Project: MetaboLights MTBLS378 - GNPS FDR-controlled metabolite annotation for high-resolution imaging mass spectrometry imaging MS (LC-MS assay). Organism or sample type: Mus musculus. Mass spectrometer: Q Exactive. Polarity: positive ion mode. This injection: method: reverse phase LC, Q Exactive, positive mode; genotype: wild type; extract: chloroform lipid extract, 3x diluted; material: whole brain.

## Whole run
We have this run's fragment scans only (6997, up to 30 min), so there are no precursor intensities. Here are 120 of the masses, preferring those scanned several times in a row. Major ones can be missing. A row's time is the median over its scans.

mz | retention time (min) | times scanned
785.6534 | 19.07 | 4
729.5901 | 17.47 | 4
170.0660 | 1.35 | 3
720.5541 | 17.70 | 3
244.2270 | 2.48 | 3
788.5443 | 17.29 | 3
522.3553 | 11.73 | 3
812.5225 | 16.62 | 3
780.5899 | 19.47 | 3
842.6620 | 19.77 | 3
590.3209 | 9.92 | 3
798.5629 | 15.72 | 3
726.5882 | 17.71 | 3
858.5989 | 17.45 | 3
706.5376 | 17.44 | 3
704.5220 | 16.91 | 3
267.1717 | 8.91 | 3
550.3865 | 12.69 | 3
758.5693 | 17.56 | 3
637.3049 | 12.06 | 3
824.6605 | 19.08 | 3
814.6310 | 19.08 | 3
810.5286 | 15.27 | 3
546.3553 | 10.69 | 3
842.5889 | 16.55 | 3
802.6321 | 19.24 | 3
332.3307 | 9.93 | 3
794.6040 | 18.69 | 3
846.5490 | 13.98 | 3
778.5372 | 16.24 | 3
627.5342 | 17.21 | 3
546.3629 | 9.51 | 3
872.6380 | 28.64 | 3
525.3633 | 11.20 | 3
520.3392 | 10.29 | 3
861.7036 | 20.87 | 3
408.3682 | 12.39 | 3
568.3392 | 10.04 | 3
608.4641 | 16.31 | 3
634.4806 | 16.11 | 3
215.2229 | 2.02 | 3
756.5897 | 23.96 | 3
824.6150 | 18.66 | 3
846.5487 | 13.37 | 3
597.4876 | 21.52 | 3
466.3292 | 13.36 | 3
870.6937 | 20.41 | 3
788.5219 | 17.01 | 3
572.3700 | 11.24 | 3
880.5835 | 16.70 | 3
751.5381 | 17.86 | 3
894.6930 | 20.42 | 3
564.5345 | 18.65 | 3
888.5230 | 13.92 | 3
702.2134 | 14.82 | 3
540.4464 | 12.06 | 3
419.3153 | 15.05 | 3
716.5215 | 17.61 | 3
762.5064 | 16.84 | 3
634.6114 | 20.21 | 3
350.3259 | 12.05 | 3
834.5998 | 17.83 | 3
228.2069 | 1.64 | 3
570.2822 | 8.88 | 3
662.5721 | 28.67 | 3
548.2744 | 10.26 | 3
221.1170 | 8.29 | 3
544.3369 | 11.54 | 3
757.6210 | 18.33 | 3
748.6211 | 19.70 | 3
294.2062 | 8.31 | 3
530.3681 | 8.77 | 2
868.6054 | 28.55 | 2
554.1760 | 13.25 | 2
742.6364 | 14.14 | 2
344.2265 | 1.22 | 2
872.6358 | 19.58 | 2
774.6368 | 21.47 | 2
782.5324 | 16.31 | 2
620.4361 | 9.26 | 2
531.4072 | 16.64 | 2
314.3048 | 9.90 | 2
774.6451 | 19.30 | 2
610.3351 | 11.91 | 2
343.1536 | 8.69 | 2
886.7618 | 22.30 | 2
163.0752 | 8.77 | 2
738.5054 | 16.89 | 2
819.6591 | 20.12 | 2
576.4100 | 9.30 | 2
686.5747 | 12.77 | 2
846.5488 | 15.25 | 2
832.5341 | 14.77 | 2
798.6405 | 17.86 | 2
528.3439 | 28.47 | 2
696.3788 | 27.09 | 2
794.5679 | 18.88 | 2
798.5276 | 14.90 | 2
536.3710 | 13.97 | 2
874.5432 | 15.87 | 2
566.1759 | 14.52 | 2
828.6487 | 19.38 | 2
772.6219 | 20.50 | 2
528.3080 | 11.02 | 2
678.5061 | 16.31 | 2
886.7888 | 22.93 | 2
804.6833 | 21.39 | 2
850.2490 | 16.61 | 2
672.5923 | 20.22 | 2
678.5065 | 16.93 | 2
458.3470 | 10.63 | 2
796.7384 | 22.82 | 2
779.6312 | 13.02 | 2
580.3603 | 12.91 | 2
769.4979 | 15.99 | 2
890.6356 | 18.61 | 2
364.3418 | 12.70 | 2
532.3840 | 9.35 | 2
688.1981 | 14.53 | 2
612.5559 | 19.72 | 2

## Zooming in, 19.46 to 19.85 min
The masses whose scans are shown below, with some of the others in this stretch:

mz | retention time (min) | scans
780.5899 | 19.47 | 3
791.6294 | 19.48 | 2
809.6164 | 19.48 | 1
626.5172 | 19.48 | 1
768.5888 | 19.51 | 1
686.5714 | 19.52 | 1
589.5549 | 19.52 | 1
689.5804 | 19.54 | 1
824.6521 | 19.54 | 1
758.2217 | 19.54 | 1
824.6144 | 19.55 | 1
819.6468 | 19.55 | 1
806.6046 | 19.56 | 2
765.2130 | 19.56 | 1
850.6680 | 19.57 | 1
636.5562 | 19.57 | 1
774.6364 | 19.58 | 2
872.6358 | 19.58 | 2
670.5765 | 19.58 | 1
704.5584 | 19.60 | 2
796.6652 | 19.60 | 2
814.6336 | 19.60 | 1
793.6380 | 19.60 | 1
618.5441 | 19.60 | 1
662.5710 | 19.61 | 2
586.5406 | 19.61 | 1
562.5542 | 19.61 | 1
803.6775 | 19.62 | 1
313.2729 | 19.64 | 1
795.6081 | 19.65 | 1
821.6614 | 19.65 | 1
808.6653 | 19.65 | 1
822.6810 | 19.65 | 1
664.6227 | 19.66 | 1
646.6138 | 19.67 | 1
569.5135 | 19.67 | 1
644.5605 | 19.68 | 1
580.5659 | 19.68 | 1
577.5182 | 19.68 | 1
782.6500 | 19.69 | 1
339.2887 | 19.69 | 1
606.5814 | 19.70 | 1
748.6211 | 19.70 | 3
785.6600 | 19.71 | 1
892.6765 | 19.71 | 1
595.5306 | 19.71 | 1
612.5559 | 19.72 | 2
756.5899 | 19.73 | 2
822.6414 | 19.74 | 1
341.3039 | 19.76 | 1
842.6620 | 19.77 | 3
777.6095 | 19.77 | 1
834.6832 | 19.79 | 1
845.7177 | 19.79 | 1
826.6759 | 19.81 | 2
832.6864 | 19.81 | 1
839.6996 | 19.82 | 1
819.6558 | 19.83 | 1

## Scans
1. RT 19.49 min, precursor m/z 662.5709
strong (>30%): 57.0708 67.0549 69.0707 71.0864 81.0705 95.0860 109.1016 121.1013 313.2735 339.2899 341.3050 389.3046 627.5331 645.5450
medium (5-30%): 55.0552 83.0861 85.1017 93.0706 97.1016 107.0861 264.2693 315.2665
Ion formula probably C41H76NO5+. Confidence 0.90.

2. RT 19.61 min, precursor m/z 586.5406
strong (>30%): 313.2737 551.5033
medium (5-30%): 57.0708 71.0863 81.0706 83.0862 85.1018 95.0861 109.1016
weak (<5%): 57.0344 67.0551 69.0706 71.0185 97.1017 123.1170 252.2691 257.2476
Level 3: DG 16:0_16:0 | C35H68O5 | [M+NH4]+.

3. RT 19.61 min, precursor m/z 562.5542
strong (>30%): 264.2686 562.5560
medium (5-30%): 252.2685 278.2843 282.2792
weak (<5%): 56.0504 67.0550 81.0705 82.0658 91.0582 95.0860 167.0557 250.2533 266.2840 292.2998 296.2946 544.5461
Composition C37H72NO2+; not identified further. Confidence 1.00. Likely class: Sphingolipids.

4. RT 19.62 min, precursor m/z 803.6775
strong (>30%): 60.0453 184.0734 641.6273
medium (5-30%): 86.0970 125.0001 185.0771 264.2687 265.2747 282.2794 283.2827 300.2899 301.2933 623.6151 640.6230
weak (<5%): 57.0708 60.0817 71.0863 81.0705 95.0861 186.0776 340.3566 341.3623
Losses from the precursor: C6H10O5 to 641.6273. Low-mass fragments fit 86.0970 C5H12N+, 60.0453 C2H6NO+. No formula scored well. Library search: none.

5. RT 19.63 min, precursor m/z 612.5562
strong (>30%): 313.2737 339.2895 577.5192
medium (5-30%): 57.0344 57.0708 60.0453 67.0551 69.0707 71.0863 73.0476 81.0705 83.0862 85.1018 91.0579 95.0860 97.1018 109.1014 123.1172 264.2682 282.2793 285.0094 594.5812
Composition C37H74NO5+; not identified further. Confidence 1.00. Likely class: Glycerolipids.

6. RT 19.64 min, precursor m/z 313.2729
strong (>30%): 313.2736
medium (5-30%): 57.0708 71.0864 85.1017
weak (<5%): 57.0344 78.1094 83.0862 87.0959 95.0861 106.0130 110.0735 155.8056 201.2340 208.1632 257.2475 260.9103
Composition C19H37O3+; not identified further. Possibly formed in the source. Confidence 0.95.

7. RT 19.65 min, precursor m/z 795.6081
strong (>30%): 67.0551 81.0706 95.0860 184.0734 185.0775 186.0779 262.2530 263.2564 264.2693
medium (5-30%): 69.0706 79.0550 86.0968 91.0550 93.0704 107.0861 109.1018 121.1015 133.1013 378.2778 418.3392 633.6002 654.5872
Low-mass fragments fit 95.0860 C7H11+, 93.0704 C7H9+, 86.0968 C5H12N+, 81.0706 C6H9+, 67.0551 C5H7+. No formula scored well. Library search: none.

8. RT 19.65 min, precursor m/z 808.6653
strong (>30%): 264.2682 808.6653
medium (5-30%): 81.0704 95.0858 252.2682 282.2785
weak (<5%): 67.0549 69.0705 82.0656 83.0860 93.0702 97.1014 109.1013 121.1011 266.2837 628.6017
Fragments are those of a hexosylceramide. Mass fits HexCer 18:1;O2/24:2, C48H89NO8, as [M+H]+.

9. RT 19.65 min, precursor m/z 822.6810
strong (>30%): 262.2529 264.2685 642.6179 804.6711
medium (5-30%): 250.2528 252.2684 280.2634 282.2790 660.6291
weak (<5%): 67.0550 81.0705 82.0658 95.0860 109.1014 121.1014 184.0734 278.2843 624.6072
Lipid: HexCer 43:3;O2 (C49H91NO8, [M+H]+).

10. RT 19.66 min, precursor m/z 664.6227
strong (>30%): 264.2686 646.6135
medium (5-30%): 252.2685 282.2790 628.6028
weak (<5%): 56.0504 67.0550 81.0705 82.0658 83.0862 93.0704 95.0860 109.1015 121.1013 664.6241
Likely formula C42H81NO4 ([M+H]+, ion C42H82NO4+). Confidence 0.93.

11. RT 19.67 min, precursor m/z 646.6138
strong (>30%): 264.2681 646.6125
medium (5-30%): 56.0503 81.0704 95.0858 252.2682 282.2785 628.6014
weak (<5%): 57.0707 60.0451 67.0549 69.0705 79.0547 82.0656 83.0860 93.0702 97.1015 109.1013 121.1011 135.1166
Elutes with scan 10, and the two masses fit one molecule, C42H81NO4, as [M+H]+ there and [M+H-H2O]+ here. From this scan alone: The fragments point to ceramide: Cer 18:1;O2/24:2, C42H79NO3, [M+H]+.

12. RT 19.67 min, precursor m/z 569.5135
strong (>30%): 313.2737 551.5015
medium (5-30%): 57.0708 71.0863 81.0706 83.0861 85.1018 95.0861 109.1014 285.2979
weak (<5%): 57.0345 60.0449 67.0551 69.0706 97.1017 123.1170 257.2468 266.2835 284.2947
Likely formula C35H68O5 ([M+H]+, ion C35H69O5+). Confidence 1.00. Likely class: Glycerolipids.

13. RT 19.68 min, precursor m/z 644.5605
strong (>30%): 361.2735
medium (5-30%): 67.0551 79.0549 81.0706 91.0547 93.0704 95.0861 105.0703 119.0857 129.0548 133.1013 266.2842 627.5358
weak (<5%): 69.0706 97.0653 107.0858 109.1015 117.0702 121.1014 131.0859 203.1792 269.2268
Composition C41H74NO4+; not identified further.

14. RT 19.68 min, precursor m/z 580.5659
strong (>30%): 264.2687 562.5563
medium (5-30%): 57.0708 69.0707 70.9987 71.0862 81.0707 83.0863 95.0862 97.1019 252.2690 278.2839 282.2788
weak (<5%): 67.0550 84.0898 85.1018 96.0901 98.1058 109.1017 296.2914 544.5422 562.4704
Cer 37:1;O2, C37H73NO3, [M+H]+; ceramide by its class-specific fragments.

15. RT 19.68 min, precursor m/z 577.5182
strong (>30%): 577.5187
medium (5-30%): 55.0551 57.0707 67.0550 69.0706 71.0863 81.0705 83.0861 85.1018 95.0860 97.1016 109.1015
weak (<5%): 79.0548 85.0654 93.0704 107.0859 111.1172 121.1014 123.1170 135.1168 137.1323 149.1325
Composition C37H69O4+; not identified further. Confidence 1.00. Likely class: Glycerolipids.

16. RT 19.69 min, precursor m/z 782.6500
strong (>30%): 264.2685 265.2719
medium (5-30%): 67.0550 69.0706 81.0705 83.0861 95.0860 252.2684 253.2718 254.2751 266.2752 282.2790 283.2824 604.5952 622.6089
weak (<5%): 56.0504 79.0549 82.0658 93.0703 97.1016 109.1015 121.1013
[M+H]+ of HexCer 18:1;O2/22:1, C46H87NO8 (rule-based lipid annotation).

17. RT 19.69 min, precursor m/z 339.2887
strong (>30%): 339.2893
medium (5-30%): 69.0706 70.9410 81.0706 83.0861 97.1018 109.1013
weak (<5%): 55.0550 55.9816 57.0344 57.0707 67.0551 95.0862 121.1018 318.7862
Composition C21H39O3+; not identified further. Confidence 1.00. Likely class: Glycerolipids. Possibly formed in the source.

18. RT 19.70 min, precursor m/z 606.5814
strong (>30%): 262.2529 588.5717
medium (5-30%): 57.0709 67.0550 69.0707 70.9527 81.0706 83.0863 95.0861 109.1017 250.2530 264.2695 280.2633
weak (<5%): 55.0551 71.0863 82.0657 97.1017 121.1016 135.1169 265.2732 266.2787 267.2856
A weak lead: Cer 39:2;O2, C39H75NO3, [M+H]+. Confidence 0.59.

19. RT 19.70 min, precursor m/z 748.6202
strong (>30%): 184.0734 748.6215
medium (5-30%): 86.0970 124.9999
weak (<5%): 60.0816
Level 3: PC O-34:0 | C42H86NO7P | [M+H]+.

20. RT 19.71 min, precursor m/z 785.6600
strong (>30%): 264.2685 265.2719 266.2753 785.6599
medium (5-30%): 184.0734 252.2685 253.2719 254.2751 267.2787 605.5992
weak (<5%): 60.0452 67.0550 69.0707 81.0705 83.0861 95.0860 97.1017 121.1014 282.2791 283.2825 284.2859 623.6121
Low-mass fragments fit 95.0860 C7H11+, 83.0861 C6H11+, 81.0705 C6H9+, 67.0550 C5H7+. No formula scored well. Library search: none.

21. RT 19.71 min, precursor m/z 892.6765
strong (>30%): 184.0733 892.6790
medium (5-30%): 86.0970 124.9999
[M+H]+ of PC 44:5, C52H94NO8P. Confidence 0.94.

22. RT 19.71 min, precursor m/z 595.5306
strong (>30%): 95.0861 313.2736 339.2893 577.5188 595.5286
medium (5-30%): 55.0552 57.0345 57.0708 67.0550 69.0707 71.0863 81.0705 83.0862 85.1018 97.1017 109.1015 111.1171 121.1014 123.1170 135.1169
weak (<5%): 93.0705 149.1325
Composition C37H71O5+; not identified further. Confidence 1.00. Likely class: Glycerolipids.

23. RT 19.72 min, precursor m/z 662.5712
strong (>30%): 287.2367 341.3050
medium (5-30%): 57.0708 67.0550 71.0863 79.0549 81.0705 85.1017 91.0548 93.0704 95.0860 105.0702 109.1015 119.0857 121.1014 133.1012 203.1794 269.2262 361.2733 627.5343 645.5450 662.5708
diacylglycerol; DG 18:0_20:4; C41H72O5; [M+NH4]+.

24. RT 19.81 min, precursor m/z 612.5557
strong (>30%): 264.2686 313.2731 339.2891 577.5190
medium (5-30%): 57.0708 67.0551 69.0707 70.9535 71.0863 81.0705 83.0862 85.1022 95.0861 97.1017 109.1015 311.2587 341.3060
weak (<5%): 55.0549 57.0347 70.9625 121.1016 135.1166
Composition C37H74NO5+; not identified further. Confidence 1.00. Likely class: Glycerolipids.

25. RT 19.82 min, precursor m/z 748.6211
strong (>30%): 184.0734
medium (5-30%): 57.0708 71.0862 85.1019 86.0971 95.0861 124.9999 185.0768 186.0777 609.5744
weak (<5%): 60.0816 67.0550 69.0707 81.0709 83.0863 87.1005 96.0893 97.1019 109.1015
Lipid: PC O-34:0 (C42H86NO7P, [M+H]+).

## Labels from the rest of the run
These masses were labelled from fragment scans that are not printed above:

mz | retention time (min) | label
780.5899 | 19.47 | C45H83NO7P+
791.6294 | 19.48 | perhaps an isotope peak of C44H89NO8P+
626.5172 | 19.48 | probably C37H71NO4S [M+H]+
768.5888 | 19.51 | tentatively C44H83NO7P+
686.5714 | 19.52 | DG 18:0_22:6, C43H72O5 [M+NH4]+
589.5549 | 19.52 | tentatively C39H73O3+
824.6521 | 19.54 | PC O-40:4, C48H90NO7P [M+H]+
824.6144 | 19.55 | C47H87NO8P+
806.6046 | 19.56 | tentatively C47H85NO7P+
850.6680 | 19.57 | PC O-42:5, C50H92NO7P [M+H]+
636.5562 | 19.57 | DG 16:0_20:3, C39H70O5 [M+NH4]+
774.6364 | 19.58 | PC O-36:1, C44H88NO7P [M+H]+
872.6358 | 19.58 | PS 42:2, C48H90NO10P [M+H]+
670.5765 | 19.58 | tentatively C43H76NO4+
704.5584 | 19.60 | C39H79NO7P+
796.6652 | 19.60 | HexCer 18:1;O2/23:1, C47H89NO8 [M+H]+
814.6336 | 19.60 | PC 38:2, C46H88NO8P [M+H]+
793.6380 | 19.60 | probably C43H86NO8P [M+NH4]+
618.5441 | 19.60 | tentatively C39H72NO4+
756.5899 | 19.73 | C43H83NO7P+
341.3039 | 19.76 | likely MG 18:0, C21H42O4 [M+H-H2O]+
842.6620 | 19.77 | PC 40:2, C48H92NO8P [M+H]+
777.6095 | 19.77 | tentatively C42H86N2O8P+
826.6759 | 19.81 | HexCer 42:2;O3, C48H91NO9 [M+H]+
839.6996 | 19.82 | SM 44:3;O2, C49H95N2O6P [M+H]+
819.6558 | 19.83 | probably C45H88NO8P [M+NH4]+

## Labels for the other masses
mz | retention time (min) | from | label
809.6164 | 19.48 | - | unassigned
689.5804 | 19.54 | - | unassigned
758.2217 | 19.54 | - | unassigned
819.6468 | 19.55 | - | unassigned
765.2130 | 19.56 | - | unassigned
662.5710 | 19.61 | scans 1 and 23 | DG 18:0_20:4, C41H72O5 [M+NH4]+
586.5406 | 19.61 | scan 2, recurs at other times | DG 16:0_16:0, C35H68O5 [M+NH4]+ (perhaps background, or a peak's tail)
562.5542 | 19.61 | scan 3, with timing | probably [M+H-H2O]+ of the molecule that gives 580.5659 (Cer 37:1;O2)
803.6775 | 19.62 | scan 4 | unassigned
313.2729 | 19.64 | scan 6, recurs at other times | C19H37O3+ (perhaps background, or a peak's tail)
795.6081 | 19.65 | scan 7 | unassigned
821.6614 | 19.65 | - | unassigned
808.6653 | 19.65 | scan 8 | HexCer 18:1;O2/24:2, C48H89NO8 [M+H]+
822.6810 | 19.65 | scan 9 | HexCer 43:3;O2, C49H91NO8 [M+H]+
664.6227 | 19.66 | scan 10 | probably C42H81NO4 [M+H]+
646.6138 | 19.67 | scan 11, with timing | Cer 18:1;O2/24:2, C42H79NO3 [M+H]+, though it may just be [M+H-H2O]+ of the molecule that gives 664.6227 (C42H81NO4)
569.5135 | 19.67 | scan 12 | probably C35H68O5 [M+H]+
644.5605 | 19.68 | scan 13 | probably C41H74NO4+
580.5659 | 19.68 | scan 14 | Cer 37:1;O2, C37H73NO3 [M+H]+
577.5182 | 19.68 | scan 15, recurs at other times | C37H69O4+ (perhaps background, or a peak's tail)
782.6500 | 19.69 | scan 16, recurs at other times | HexCer 18:1;O2/22:1, C46H87NO8 [M+H]+ (perhaps background, or a peak's tail)
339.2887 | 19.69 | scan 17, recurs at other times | C21H39O3+ (perhaps background, or a peak's tail)
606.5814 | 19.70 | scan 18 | tentatively Cer 39:2;O2, C39H75NO3 [M+H]+
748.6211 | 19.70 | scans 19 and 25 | PC O-34:0, C42H86NO7P [M+H]+
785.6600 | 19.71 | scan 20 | unassigned
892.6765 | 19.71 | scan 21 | PC 44:5, C52H94NO8P [M+H]+
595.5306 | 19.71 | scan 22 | C37H71O5+
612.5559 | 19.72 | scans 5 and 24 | C37H74NO5+
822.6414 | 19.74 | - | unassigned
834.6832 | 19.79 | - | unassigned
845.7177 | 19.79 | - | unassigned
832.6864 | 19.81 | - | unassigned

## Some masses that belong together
- At 19.68 min, 2 masses probably come from one molecule, Cer 37:1;O2 (C37H73NO3): 580.5659 [M+H]+ and 562.5542 [M+H-H2O]+.